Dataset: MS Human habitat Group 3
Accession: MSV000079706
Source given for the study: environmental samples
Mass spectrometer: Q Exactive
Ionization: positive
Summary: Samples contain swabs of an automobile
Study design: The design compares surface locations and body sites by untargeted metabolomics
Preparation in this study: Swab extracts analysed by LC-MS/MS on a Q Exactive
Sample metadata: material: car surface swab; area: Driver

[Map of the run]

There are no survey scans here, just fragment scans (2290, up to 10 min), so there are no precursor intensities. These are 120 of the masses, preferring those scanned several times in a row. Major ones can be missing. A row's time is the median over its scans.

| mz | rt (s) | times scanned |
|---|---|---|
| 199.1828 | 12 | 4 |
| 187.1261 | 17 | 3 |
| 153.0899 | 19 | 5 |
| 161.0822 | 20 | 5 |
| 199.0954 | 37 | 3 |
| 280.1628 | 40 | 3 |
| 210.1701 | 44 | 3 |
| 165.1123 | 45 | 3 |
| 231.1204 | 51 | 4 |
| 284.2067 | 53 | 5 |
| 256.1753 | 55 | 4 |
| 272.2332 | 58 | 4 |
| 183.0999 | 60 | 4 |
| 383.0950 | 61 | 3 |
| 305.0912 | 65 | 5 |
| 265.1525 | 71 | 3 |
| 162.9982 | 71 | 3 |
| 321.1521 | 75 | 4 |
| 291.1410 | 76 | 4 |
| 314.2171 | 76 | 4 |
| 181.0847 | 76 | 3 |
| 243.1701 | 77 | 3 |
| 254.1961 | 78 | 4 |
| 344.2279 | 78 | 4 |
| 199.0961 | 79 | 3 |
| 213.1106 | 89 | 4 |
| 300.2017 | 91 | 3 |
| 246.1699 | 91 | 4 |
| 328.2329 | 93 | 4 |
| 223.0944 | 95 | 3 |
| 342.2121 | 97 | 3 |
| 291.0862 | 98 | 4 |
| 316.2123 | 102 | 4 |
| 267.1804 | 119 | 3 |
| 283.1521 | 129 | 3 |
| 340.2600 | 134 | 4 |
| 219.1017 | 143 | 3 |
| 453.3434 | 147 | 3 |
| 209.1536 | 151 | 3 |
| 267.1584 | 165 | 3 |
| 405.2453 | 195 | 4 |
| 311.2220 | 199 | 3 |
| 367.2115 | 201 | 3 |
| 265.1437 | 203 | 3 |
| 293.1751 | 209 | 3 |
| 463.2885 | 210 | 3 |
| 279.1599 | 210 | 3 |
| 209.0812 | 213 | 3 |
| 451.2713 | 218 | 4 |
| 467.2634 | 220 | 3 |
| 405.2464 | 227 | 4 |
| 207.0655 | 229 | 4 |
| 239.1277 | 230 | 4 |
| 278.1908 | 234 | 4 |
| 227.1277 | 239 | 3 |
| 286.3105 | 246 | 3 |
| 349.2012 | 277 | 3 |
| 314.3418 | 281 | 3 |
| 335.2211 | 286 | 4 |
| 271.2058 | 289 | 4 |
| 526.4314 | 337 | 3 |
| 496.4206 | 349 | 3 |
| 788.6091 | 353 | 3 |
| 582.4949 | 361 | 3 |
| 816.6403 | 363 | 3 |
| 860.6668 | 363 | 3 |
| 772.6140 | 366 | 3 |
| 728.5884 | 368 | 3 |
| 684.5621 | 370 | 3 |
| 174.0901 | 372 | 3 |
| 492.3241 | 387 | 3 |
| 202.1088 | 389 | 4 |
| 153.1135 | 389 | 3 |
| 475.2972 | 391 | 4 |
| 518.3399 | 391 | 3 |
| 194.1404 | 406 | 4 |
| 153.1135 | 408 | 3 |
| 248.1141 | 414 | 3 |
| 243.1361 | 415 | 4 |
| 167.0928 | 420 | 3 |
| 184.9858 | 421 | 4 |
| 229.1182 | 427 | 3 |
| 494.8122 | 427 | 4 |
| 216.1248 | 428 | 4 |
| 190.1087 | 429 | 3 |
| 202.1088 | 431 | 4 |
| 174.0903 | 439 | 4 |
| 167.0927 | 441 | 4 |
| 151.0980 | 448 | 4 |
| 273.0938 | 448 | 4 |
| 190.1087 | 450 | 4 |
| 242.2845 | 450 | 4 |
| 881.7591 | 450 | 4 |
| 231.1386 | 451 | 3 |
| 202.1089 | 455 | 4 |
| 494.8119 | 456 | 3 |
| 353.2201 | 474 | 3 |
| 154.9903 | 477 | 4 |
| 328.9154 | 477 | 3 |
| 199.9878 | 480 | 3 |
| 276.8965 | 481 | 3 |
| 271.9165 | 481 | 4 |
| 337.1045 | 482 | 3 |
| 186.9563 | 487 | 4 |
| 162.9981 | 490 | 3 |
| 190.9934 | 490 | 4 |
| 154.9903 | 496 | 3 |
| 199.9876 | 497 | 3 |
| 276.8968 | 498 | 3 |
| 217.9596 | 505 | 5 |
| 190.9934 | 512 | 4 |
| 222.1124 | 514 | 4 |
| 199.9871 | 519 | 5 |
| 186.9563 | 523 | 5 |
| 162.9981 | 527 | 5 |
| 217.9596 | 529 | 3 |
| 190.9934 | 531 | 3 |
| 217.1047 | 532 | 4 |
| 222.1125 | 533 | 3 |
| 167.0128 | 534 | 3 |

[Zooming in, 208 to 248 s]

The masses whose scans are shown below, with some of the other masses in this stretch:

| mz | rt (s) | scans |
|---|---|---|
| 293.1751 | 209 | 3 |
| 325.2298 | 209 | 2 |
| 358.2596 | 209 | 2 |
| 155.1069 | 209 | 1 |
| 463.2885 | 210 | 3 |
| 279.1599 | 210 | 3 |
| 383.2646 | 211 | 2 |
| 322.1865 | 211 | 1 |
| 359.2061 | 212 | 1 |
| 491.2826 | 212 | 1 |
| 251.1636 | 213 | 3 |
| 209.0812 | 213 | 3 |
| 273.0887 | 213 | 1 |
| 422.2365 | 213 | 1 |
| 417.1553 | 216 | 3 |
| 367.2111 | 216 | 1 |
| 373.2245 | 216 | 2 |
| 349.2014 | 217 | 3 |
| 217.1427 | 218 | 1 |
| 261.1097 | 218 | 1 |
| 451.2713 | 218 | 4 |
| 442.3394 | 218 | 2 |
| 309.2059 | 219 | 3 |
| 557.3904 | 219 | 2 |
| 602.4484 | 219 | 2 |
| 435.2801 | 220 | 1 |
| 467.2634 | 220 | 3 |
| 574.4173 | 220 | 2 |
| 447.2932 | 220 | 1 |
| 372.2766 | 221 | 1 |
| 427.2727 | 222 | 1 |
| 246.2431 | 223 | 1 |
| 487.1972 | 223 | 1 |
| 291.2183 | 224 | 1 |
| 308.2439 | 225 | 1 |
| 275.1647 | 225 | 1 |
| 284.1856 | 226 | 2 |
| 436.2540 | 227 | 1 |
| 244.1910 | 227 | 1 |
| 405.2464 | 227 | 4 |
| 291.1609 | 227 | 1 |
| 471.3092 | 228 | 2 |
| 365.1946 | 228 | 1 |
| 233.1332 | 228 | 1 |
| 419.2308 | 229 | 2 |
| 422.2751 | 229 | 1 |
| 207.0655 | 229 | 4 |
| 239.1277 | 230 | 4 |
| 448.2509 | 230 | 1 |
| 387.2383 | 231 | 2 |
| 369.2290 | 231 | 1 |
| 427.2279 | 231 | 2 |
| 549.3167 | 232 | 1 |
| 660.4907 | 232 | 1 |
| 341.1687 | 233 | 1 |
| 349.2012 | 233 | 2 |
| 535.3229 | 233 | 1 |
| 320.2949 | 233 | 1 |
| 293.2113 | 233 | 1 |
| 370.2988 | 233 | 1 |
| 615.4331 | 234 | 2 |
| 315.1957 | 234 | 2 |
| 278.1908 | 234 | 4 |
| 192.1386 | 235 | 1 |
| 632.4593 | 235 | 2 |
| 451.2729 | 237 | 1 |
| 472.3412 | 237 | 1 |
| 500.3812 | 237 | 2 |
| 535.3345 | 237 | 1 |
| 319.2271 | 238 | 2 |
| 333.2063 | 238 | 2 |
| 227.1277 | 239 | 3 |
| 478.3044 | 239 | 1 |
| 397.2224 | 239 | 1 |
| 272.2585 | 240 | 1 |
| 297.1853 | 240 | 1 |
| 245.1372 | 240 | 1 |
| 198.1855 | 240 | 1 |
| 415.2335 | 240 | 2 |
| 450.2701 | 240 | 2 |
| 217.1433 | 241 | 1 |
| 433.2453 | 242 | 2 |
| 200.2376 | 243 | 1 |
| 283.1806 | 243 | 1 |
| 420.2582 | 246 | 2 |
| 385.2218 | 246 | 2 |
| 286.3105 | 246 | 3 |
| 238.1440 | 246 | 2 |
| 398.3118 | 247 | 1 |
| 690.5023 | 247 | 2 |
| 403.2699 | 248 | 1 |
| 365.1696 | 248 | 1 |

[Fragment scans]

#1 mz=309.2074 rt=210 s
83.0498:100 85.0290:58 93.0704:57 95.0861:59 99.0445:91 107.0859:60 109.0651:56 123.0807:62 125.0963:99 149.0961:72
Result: Composition C18H29O4+; not identified further. Estimated probability 1.00.
Annotated peaks:
- 149.0961 C10H13O+ (loss of C8H16O3)
- 125.0963 C8H13O+ (loss of C10H16O3)
- 123.0807 C8H11O+ (loss of C10H18O3)
- 109.0651 C7H9O+
- 107.0859 C8H11+
- 99.0445 C5H7O2+
- 95.0861 C7H11+
- 93.0704 C7H9+
- 85.0290 C4H5O2+
- 83.0498 C5H7O+

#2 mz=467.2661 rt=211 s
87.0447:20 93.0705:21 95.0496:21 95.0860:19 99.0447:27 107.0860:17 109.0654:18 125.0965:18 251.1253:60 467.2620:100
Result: By mass alone: 125.0965 C8H13O+, 109.0654 C7H9O+, 107.0860 C8H11+, 99.0447 C5H7O2+, 95.0860 C7H11+, 95.0496 C6H7O+, 93.0705 C7H9+, 87.0447 C4H7O2+. No formula scored well. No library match.

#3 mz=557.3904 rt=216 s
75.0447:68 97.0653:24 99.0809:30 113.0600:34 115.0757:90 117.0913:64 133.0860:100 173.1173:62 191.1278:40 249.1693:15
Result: Ion C27H57O11+, likely [M+H]+ of C27H56O11; structure open. Estimated probability 0.96.
Annotated peaks:
- 249.1693 C12H25O5+
- 191.1278 C9H19O4+
- 173.1173 C9H17O3+
- 117.0913 C6H13O2+
- 115.0757 C6H11O2+
- 113.0600 C6H9O2+
- 99.0809 C6H11O+
- 97.0653 C6H9O+
- 75.0447 C3H7O2+

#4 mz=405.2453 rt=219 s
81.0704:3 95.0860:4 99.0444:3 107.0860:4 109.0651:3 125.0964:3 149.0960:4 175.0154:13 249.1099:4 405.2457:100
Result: By mass alone: 125.0964 C8H13O+, 109.0651 C7H9O+, 107.0860 C8H11+, 99.0444 C5H7O2+, 95.0860 C7H11+, 81.0704 C6H9+. No formula scored well. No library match.

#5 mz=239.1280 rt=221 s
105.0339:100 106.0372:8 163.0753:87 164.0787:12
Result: Ion C13H19O4+, likely [M+H]+ of C13H18O4; structure open. Estimated probability 0.96.
Annotated peaks:
- 163.0753 C10H11O2+ (loss of C3H8O2)
- 105.0339 C7H5O+ (loss of C6H14O3)

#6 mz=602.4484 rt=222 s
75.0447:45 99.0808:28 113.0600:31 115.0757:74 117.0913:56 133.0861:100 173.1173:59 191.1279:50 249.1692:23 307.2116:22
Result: Ion formula probably C29H64NO11+. Estimated probability 0.53.
Annotated peaks:
- 307.2116 C15H31O6+
- 249.1692 C12H25O5+
- 191.1279 C9H19O4+
- 173.1173 C9H17O3+
- 117.0913 C6H13O2+
- 115.0757 C6H11O2+
- 113.0600 C6H9O2+
- 99.0808 C6H11O+
- 75.0447 C3H7O2+

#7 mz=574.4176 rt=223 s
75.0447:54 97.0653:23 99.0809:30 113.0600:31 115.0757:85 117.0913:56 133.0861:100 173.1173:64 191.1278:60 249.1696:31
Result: Comes out with scan 3, and the two masses fit one molecule, C27H56O11, as [M+H]+ there and [M+NH4]+ here. That would make the ion C27H60NO11+.
Annotated peaks:
- 249.1696 C12H25O5+
- 191.1278 C9H19O4+
- 173.1173 C9H17O3+
- 117.0913 C6H13O2+
- 115.0757 C6H11O2+
- 113.0600 C6H9O2+
- 99.0809 C6H11O+
- 97.0653 C6H9O+
- 75.0447 C3H7O2+

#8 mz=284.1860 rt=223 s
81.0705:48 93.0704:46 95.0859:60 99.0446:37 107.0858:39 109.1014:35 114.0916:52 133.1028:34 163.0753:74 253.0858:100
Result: Ion formula probably C15H26NO4+. This scan alone may not settle the call.

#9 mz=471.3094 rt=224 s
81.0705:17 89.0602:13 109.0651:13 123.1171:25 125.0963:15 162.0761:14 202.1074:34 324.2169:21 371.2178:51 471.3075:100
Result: By mass alone: 125.0963 C8H13O+, 123.1171 C9H15+, 109.0651 C7H9O+, 89.0602 C4H9O2+, 81.0705 C6H9+. Often a marker: 89.0602 (polyethylene glycol unit); isomers are possible. No formula scored well. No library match.

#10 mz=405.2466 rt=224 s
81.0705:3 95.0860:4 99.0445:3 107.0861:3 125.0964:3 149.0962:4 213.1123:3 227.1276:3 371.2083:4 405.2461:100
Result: Ion formula probably C20H37O8+.
Annotated peaks:
- 405.2461 C20H37O8+ precursor
- 371.2083 C19H31O7+
- 227.1276 C12H19O4+ (loss of C8H18O4)
- 213.1123 C11H17O4+ (loss of C9H20O4)
- 149.0962 C10H13O+
- 125.0964 C8H13O+
- 107.0861 C8H11+
- 99.0445 C5H7O2+
- 95.0860 C7H11+
- 81.0705 C6H9+

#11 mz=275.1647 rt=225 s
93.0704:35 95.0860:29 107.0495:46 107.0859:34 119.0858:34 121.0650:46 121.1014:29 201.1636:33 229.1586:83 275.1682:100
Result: Level 3: related to the [M+H]+ ion of 7-ethenyl-1,4a,7-trimethyl-6-oxo-2,3,4,8,8a,9,10,10a-octahydrophenanthrene-1-carboxylic acid, C=CC1(C)CC2CCC3C(C)(C(=O)O)CCCC3(C)C2=CC1=O, with -C3H6 (-42.0470 Da). Formula C17H22O3, [M+H]+. The scaffold is a hypothesis.
Annotated peaks:
- 229.1586 C16H21O+ (loss of CH2O2)
- 201.1636 C15H21+ (loss of C2H2O3)
- 121.1014 C9H13+ (loss of C8H10O3)
- 121.0650 C8H9O+ (loss of C9H14O2)
- 119.0858 C9H11+ (loss of C8H12O3)
- 107.0859 C8H11+ (loss of C9H12O3)
- 107.0495 C7H7O+ (loss of C10H16O2)
- 95.0860 C7H11+ (loss of C10H12O3)
- 93.0704 C7H9+ (loss of C10H14O3)

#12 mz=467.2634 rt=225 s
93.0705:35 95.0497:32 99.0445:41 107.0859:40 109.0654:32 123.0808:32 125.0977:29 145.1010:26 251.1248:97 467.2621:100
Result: By mass alone: 145.1010 C11H13+, 123.0808 C8H11O+, 109.0654 C7H9O+, 107.0859 C8H11+, 99.0445 C5H7O2+, 95.0497 C6H7O+, 93.0705 C7H9+. No formula scored well. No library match.

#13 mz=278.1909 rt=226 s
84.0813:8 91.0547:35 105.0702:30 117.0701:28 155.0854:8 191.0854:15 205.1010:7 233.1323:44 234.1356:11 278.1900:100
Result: Composition C20H24N+; not identified further. Estimated probability 1.00.
Annotated peaks:
- 278.1900 C20H24N+ precursor
- 233.1323 C18H17+ (loss of C2H7N)
- 205.1010 C16H13+ (loss of C4H11N)
- 191.0854 C15H11+ (loss of C5H13N)
- 155.0854 C12H11+ (loss of C8H13N)
- 117.0701 C9H9+ (loss of C11H15N)
- 105.0702 C8H9+ (loss of C12H15N)
- 91.0547 C7H7+ (loss of C13H17N)
- 84.0813 C5H10N+ (loss of C15H14)

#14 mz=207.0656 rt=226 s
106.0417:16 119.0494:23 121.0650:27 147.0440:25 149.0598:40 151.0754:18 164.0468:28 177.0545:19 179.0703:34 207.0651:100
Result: Composition C11H11O4+; not identified further. Estimated probability 1.00.
Annotated peaks:
- 207.0651 C11H11O4+ precursor
- 179.0703 C10H11O3+ (loss of CO)
- 177.0545 C10H9O3+ (loss of CH2O)
- 164.0468 C9H8O3+•
- 151.0754 C9H11O2+ (loss of C2O2)
- 149.0598 C9H9O2+ (loss of C2H2O2)
- 147.0440 C9H7O2+ (loss of C2H4O2)
- 121.0650 C8H9O+ (loss of C3H2O3)
- 119.0494 C8H7O+ (loss of C3H4O3)
- 106.0417 C7H6O+•
Ranked candidates:
- 4-(hydroxymethyl)-5,7-dimethoxy-3H-2-benzofuran-1-one, COc1cc(OC)c2c(c1CO)COC2=O as [M+H-H2O]+ (0.07)
- 5,7-dimethoxy-1-benzofuran-2-carbaldehyde, COc1cc(OC)c2oc(C=O)cc2c1 as [M+H]+ (0.04)
- other (0.89)

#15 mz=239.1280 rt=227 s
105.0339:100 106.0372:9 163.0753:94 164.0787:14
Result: Ion C13H19O4+, likely [M+H]+ of C13H18O4; structure open. Estimated probability 0.97. Class: Benzene and substituted derivatives.
Annotated peaks:
- 163.0753 C10H11O2+ (loss of C3H8O2)
- 105.0339 C7H5O+ (loss of C6H14O3)

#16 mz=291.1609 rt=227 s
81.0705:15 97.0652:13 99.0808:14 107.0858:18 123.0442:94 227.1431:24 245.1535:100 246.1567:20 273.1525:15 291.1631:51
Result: By mass alone: 123.0442 C7H7O2+, 107.0858 C8H11+, 99.0808 C6H11O+, 97.0652 C6H9O+, 81.0705 C6H9+. No formula scored well. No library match.

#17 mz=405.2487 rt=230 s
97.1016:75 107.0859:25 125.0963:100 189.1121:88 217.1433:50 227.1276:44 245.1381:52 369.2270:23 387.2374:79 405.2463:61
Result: Ion formula probably C20H37O8+.
Annotated peaks:
- 405.2463 C20H37O8+ precursor
- 387.2374 C20H35O7+ (loss of H2O)
- 369.2270 C20H33O6+ (loss of 2 H2O)
- 245.1381 C12H21O5+ (loss of C8H16O3)
- 227.1276 C12H19O4+ (loss of C8H18O4)
- 217.1433 C11H21O4+ (loss of C9H16O4)
- 189.1121 C9H17O4+
- 125.0963 C8H13O+
- 107.0859 C8H11+
- 97.1016 C7H13+

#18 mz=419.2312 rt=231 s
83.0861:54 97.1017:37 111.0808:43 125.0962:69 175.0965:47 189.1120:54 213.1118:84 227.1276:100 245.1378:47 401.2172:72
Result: By mass alone: 125.0962 C8H13O+, 111.0808 C7H11O+, 97.1017 C7H13+, 83.0861 C6H11+. No formula scored well. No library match.

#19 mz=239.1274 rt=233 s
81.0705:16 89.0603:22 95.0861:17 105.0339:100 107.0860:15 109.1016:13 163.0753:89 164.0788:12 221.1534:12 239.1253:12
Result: Ion C13H19O4+, likely [M+H]+ of C13H18O4; structure open. Estimated probability 0.79.
Annotated peaks:
- 239.1253 C13H19O4+ precursor
- 163.0753 C10H11O2+ (loss of C3H8O2)
- 109.1016 C8H13+ (loss of C5H6O4)
- 107.0860 C8H11+ (loss of C5H8O4)
- 105.0339 C7H5O+ (loss of C6H14O3)
- 95.0861 C7H11+ (loss of C6H8O4)
- 89.0603 C4H9O2+ (loss of C9H10O2)
- 81.0705 C6H9+ (loss of C7H10O4)
Ranked candidates for C13H18O4 [M+H]+:
- 1-(2-hydroxypropoxy)propan-2-yl benzoate, CC(O)COCC(C)OC(=O)c1ccccc1 (0.10)
- other (0.90)

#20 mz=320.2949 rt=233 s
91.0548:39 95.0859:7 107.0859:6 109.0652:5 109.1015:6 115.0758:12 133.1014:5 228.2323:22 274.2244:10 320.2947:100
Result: Ion formula probably C21H38NO+. Estimated probability 0.83.
Annotated peaks:
- 320.2947 C21H38NO+ precursor
- 228.2323 C14H30NO+ (loss of C7H8)
- 109.1015 C8H13+
- 109.0652 C7H9O+
- 107.0859 C8H11+
- 95.0859 C7H11+
- 91.0548 C7H7+
Ranked candidates for C21H37NO [M+H]+:
- Funtumidine, CC(O)C1CCC2C3CCC4CC(N)CCC4(C)C3CCC12C (0.19)
- N-propan-2-yloctadeca-9,12,15-trienamide, CCC=CCC=CCC=CCCCCCCCC(=O)NC(C)C (0.04)
- CNC1(C)C=CC(C(C)CCC=C(C)CC(=O)CC(C)C)CC1 (0.04)
- other (0.73)

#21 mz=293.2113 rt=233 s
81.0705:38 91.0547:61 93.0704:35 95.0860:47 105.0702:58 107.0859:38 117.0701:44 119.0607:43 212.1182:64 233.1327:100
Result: Ion C18H29O3+, likely [M+H]+ of C18H28O3; structure open. Estimated probability 0.78.
Annotated peaks:
- 117.0701 C9H9+ (loss of C9H20O3)
- 107.0859 C8H11+ (loss of C10H18O3)
- 105.0702 C8H9+ (loss of C10H20O3)
- 95.0860 C7H11+ (loss of C11H18O3)
- 93.0704 C7H9+
- 91.0547 C7H7+
- 81.0705 C6H9+

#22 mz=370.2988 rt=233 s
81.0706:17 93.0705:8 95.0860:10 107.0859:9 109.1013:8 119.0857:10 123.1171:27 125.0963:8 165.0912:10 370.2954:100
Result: By mass alone: 125.0963 C8H13O+, 123.1171 C9H15+, 119.0857 C9H11+, 109.1013 C8H13+, 107.0859 C8H11+, 95.0860 C7H11+, 93.0705 C7H9+, 81.0706 C6H9+. No formula scored well. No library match.

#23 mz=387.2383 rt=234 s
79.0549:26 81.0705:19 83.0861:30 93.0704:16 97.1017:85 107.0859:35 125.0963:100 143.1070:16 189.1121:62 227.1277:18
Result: Tentative formulas, best first: C20H35O7+ 0.83. Top candidate: [M+H]+ of C20H34O7. Under C20H35O7+: assigned ions: 227.1277 C12H19O4+, 189.1121 C9H17O4+, 143.1070 C8H15O2+, 125.0963 C8H13O+, 107.0859 C8H11+, 97.1017 C7H13+, 93.0704 C7H9+, 83.0861 C6H11+, 81.0705 C6H9+, 79.0549 C6H7+. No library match.

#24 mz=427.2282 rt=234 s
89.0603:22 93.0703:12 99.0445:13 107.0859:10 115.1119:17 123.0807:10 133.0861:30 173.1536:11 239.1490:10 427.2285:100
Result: Ion formula probably C20H36NaO8+.
Annotated peaks:
- 427.2285 C20H36NaO8+ precursor
- 239.1490 C10H23O6+ (loss of C10H13NaO2)
- 173.1536 C10H21O2+
- 123.0807 C8H11O+
- 115.1119 C7H15O+
- 107.0859 C8H11+
- 99.0445 C5H7O2+
- 93.0703 C7H9+
- 89.0603 C4H9O2+

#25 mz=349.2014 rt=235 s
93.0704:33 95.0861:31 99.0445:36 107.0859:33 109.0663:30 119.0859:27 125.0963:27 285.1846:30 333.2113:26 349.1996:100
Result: Ion C20H29O5+, likely [M+H]+ of C20H28O5; structure open. This scan alone may not settle the call. Estimated probability 0.88.
Annotated peaks:
- 349.1996 C20H29O5+ precursor
- 285.1846 C19H25O2+ (loss of CH2O2 + H2O)
- 125.0963 C8H13O+
- 119.0859 C9H11+
- 107.0859 C8H11+
- 99.0445 C5H7O2+
- 95.0861 C7H11+
- 93.0704 C7H9+
Ranked candidates for C20H28O5 [M+H]+:
- Gibberellin A53, C=C1CC23CC1(O)CCC2C1(C)CCCC(C)(C(=O)O)C1C3C(=O)O (0.08)
- Gibberellin A14, C=C1CC23CC1CCC2C1(C)CCC(O)C(C)(C(=O)O)C1C3C(=O)O (0.05)
- other (0.87)

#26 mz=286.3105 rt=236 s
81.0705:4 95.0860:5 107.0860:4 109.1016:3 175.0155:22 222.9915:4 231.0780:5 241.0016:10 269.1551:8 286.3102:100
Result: Ion formula probably C18H40NO+. This scan alone may not settle the call.

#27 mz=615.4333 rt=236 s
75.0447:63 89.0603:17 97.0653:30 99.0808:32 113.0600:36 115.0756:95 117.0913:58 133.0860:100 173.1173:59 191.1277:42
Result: Ion C30H63O12+, likely [M+H]+ of C30H62O12; structure open. This scan alone may not settle the call. Estimated probability 0.79.
Annotated peaks:
- 191.1277 C9H19O4+
- 173.1173 C9H17O3+
- 117.0913 C6H13O2+
- 115.0756 C6H11O2+
- 113.0600 C6H9O2+
- 99.0808 C6H11O+
- 97.0653 C6H9O+
- 89.0603 C4H9O2+
- 75.0447 C3H7O2+
Ranked candidates for C30H62O12 [M+H]+:
- CC(O)COC(C)COC(C)COCC(COCC(C)OCC(C)OCC(C)O)OCC(C)OCC(C)OCC(C)O (0.05)
- CC(CO)OCC(C)OCC(C)OCC(C)OCC(C)OCC(C)OCC(C)OCC(C)OCC(C)OCC(O)CO (in silico) (0.03)
- COCCOCC(O)COC(C)COC(C)COC(C)COC(C)COC(C)COC(C)COC(C)COC(C)CO (0.03)
- other (0.89)

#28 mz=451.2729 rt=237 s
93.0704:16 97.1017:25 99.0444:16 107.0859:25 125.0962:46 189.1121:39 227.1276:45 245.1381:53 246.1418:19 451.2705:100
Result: Ion formula probably C21H40NO9+.

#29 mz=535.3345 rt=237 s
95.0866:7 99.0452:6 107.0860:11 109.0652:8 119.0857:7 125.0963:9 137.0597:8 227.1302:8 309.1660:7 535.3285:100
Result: By mass alone: 125.0963 C8H13O+, 119.0857 C9H11+, 109.0652 C7H9O+, 107.0860 C8H11+. No formula scored well. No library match.

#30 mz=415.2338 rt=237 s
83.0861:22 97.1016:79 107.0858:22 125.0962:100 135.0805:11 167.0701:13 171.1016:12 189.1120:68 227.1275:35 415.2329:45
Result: Composition C21H35O8+; not identified further. Estimated probability 0.94.
Annotated peaks:
- 415.2329 C21H35O8+ precursor
- 227.1275 C12H19O4+ (loss of C9H16O4)
- 189.1120 C9H17O4+
- 171.1016 C9H15O3+
- 167.0701 C9H11O3+
- 135.0805 C9H11O+
- 125.0962 C8H13O+
- 107.0858 C8H11+
- 97.1016 C7H13+
- 83.0861 C6H11+

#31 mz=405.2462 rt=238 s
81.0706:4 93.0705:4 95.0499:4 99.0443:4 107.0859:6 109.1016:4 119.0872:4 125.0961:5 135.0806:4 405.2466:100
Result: Ion formula probably C20H37O8+. This scan alone may not settle the call.

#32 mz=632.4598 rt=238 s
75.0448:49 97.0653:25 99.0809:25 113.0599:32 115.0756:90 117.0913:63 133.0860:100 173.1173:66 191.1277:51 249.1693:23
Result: Appears at about the same time as scan 27, and the two masses fit one molecule, C30H62O12, as [M+H]+ there and [M+NH4]+ here. Tentatively CC(O)COC(C)COC(C)COC(COCC(C)OCC(C)OC(C)CO)COCC(C)OCC(C)OC(C)CO or a related isomer (C30H62O12, [M+NH4]+). Estimated probability 0.50.
Annotated peaks:
- 249.1693 C12H25O5+
- 191.1277 C9H19O4+
- 173.1173 C9H17O3+
- 117.0913 C6H13O2+
- 115.0756 C6H11O2+
- 113.0599 C6H9O2+
- 99.0809 C6H11O+
- 97.0653 C6H9O+
- 75.0448 C3H7O2+

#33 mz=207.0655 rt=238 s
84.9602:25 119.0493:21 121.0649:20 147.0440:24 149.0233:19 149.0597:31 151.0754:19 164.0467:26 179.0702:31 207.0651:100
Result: Ion formula probably C11H11O4+. Estimated probability 0.81.
Annotated peaks:
- 207.0651 C11H11O4+ precursor
- 179.0702 C10H11O3+ (loss of CO)
- 164.0467 C9H8O3+•
- 151.0754 C9H11O2+ (loss of C2O2)
- 149.0597 C9H9O2+ (loss of C2H2O2)
- 149.0233 C8H5O3+ (loss of C3H6O)
- 147.0440 C9H7O2+ (loss of C2H4O2)
- 121.0649 C8H9O+ (loss of C3H2O3)
- 119.0493 C8H7O+ (loss of C3H4O3)

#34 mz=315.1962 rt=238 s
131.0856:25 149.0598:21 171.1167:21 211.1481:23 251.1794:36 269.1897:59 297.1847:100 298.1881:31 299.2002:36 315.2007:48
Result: Composition C20H27O3+; not identified further. Estimated probability 1.00. Class: Prenol lipids.
Annotated peaks:
- 297.1847 C20H25O2+ (loss of H2O)
- 269.1897 C19H25O+ (loss of CH2O2)
- 251.1794 C19H23+ (loss of CH2O2 + H2O)
- 211.1481 C16H19+ (loss of C4H8O3)
- 171.1167 C13H15+ (loss of C7H12O3)
- 149.0598 C9H9O2+ (loss of C11H18O)
- 131.0856 C10H11+ (loss of C10H16O3)

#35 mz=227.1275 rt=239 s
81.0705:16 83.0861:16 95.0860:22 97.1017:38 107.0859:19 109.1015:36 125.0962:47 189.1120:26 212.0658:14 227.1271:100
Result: Composition C12H19O4+; not identified further. May be an in-source fragment. Estimated probability 0.99.
Annotated peaks:
- 227.1271 C12H19O4+ precursor
- 189.1120 C9H17O4+ (loss of C3H2)
- 125.0962 C8H13O+ (loss of C4H6O3)
- 109.1015 C8H13+ (loss of C4H6O4)
- 107.0859 C8H11+ (loss of C4H8O4)
- 97.1017 C7H13+ (loss of C5H6O4)
- 95.0860 C7H11+ (loss of C5H8O4)
- 83.0861 C6H11+ (loss of C6H8O4)
- 81.0705 C6H9+ (loss of C6H10O4)

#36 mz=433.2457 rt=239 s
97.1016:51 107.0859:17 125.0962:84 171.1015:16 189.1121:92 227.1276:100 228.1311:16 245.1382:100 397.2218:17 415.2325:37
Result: Ion formula probably C21H37O9+.
Annotated peaks:
- 415.2325 C21H35O8+ (loss of H2O)
- 397.2218 C21H33O7+ (loss of 2 H2O)
- 245.1382 C12H21O5+ (loss of C9H16O4)
- 227.1276 C12H19O4+
- 189.1121 C9H17O4+
- 171.1015 C9H15O3+
- 125.0962 C8H13O+
- 107.0859 C8H11+
- 97.1016 C7H13+

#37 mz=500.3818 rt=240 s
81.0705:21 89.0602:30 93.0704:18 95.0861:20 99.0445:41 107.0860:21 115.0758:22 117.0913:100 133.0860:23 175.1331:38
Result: Ion C24H54NO9+, likely [M+NH4]+ of C24H50O9; structure open. Estimated probability 0.81.
Annotated peaks:
- 175.1331 C9H19O3+
- 117.0913 C6H13O2+
- 115.0758 C6H11O2+
- 107.0860 C8H11+
- 99.0445 C5H7O2+
- 95.0861 C7H11+
- 93.0704 C7H9+
- 89.0602 C4H9O2+
- 81.0705 C6H9+
Ranked candidates for C24H50O9 [M+NH4]+:
- PPG (8), CC(O)COC(C)COC(C)COC(C)COC(C)COC(C)COC(C)COC(C)CO (0.10)
- other (0.90)

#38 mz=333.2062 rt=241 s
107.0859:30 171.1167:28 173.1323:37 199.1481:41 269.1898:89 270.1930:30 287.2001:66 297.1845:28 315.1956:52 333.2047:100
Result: Composition C20H29O4+; not identified further. Estimated probability 1.00.
Annotated peaks:
- 333.2047 C20H29O4+ precursor
- 315.1956 C20H27O3+ (loss of H2O)
- 297.1845 C20H25O2+ (loss of 2 H2O)
- 287.2001 C19H27O2+ (loss of CH2O2)
- 269.1898 C19H25O+ (loss of CH2O2 + H2O)
- 199.1481 C15H19+ (loss of C5H10O4)
- 173.1323 C13H17+ (loss of C7H12O4)
- 171.1167 C13H15+ (loss of C7H14O4)
- 107.0859 C8H11+

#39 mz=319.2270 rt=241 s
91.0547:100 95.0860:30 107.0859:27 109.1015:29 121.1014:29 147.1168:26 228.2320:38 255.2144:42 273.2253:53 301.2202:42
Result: By mass alone: 147.1168 C11H15+, 121.1014 C9H13+, 109.1015 C8H13+, 107.0859 C8H11+, 95.0860 C7H11+, 91.0547 C7H7+. Often a marker: 91.0547 (benzyl or tropylium); isomers are possible. No formula scored well. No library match.

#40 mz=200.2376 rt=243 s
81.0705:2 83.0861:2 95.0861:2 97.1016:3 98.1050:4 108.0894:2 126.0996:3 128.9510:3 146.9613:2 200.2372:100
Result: Ion formula probably C13H30N+. This spectrum alone may not be enough to confirm it.

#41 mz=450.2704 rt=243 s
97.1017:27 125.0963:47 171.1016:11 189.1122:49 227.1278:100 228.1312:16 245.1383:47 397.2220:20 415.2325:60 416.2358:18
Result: Ion formula probably C21H40NO9+.
Annotated peaks:
- 415.2325 C21H35O8+ (loss of H2O + NH3)
- 397.2220 C21H33O7+ (loss of 2 H2O + NH3)
- 245.1383 C12H21O5+
- 227.1278 C12H19O4+
- 189.1122 C9H17O4+
- 171.1016 C9H15O3+
- 125.0963 C8H13O+
- 97.1017 C7H13+

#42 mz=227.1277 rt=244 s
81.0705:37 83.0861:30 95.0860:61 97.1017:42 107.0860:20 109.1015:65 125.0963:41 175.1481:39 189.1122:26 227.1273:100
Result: Composition C12H19O4+; not identified further. May be an in-source fragment. Estimated probability 0.99.
Annotated peaks:
- 227.1273 C12H19O4+ precursor
- 189.1122 C9H17O4+ (loss of C3H2)
- 125.0963 C8H13O+ (loss of C4H6O3)
- 109.1015 C8H13+ (loss of C4H6O4)
- 107.0860 C8H11+ (loss of C4H8O4)
- 97.1017 C7H13+ (loss of C5H6O4)
- 95.0860 C7H11+ (loss of C5H8O4)
- 83.0861 C6H11+ (loss of C6H8O4)
- 81.0705 C6H9+ (loss of C6H10O4)

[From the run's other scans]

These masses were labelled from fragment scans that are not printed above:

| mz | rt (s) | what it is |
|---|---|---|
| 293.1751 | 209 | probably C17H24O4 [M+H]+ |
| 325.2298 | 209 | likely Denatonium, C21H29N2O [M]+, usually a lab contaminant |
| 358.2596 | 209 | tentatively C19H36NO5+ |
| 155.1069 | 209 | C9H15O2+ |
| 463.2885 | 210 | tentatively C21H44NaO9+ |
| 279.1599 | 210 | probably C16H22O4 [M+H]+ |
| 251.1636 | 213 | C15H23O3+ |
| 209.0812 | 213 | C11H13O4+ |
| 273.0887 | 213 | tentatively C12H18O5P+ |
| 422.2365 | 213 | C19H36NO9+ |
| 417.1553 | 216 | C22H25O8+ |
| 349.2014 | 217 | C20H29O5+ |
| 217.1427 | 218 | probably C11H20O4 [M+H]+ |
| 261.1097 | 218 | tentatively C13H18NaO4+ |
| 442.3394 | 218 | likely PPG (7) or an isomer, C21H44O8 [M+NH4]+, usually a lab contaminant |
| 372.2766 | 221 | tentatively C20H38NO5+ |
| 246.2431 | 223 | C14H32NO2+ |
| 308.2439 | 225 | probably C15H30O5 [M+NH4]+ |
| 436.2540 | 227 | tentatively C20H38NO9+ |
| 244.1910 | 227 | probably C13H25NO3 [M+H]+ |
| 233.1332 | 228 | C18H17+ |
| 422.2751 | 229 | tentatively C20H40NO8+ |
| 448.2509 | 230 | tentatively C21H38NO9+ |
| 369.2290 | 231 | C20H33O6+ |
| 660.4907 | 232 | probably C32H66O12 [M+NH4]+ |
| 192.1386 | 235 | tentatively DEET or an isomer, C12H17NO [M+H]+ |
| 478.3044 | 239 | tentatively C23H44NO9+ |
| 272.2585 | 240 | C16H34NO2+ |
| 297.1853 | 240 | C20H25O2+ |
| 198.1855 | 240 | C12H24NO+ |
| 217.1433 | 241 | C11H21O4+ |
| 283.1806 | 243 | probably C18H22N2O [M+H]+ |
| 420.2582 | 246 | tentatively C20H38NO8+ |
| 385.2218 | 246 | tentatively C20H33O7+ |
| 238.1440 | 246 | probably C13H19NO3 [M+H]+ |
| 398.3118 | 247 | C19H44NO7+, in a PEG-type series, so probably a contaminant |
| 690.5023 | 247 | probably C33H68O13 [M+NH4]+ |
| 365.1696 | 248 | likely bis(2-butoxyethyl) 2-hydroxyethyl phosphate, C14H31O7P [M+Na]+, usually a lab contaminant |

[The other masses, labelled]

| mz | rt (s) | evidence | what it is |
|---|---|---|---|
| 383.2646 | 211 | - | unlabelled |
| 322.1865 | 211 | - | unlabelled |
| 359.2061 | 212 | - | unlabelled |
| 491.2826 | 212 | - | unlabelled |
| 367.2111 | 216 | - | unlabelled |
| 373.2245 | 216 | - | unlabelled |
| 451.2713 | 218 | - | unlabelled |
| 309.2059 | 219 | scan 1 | C18H29O4+ |
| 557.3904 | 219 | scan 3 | probably C27H56O11 [M+H]+ |
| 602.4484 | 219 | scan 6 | tentatively C29H64NO11+ |
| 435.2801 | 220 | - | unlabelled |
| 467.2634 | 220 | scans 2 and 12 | unlabelled |
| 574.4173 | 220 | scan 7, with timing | probably [M+NH4]+ of the molecule that gives 557.3904 (C27H56O11) |
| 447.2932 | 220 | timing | probably [M+Na]+ of the molecule that gives 442.3394 (likely PPG (7) or an isomer), usually a lab contaminant |
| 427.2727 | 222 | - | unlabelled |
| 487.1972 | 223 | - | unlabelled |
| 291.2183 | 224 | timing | probably [M+H]+ of the molecule that gives 308.2439 (C15H30O5) |
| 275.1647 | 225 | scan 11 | probably C17H22O3 [M+H]+ |
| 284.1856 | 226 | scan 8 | tentatively C15H26NO4+ |
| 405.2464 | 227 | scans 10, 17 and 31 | tentatively C20H37O8+ |
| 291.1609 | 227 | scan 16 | unlabelled |
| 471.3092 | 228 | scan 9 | unlabelled |
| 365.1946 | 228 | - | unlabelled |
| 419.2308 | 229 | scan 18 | unlabelled |
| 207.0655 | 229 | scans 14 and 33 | C11H11O4+ |
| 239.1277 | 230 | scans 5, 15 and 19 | probably C13H18O4 [M+H]+ |
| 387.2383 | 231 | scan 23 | unlabelled |
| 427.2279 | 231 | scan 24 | tentatively C20H36NaO8+ |
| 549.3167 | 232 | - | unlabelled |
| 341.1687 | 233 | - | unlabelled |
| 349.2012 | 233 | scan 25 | probably C20H28O5 [M+H]+ |
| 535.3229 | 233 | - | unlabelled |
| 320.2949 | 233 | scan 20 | tentatively C21H38NO+ |
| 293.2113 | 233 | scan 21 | probably C18H28O3 [M+H]+ |
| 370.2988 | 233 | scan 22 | unlabelled |
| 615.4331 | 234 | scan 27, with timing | probably [M+H]+ of the molecule that gives 632.4593 (C30H62O12), usually a lab contaminant |
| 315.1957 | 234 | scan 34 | C20H27O3+ |
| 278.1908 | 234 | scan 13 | C20H24N+ |
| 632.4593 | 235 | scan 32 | tentatively CC(O)COC(C)COC(C)COC(COCC(C)OCC(C)OC(C)CO)COCC(C)OCC(C)OC(C)CO or an isomer, C30H62O12 [M+NH4]+, usually a lab contaminant |
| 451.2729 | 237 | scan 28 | perhaps an isotope peak of C21H40NO9+ |
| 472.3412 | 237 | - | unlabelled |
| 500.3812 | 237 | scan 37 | probably C24H50O9 [M+NH4]+ |
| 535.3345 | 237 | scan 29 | unlabelled |
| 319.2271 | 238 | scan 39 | unlabelled |
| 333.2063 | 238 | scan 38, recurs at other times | C20H29O4+ (perhaps background, or a peak's tail) |
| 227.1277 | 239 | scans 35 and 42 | C12H19O4+ |
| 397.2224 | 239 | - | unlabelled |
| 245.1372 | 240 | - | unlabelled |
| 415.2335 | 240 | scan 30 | C21H35O8+ |
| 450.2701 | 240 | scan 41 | tentatively C21H40NO9+ |
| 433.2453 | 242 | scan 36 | tentatively C21H37O9+ |
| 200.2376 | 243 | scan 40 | tentatively C13H30N+ |
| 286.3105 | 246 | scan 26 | tentatively C18H40NO+ |
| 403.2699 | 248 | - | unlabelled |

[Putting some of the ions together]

- At 218 s, 2 masses probably come from one molecule, likely PPG (7) or an isomer (C21H44O8), usually a lab contaminant: 442.3394 [M+NH4]+ and 447.2932 [M+Na]+.
- At 219 s, 2 masses probably come from one molecule, C27H56O11: 557.3904 [M+H]+ and 574.4173 [M+NH4]+.
- At 225 s, 2 masses probably come from one molecule, C15H30O5: 308.2439 [M+NH4]+ and 291.2183 [M+H]+.
- At 235 s, 2 masses probably come from one molecule, tentatively CC(O)COC(C)COC(C)COC(COCC(C)OCC(C)OC(C)CO)COCC(C)OCC(C)OC(C)CO or an isomer (C30H62O12), usually a lab contaminant: 632.4593 [M+NH4]+ and 615.4331 [M+H]+.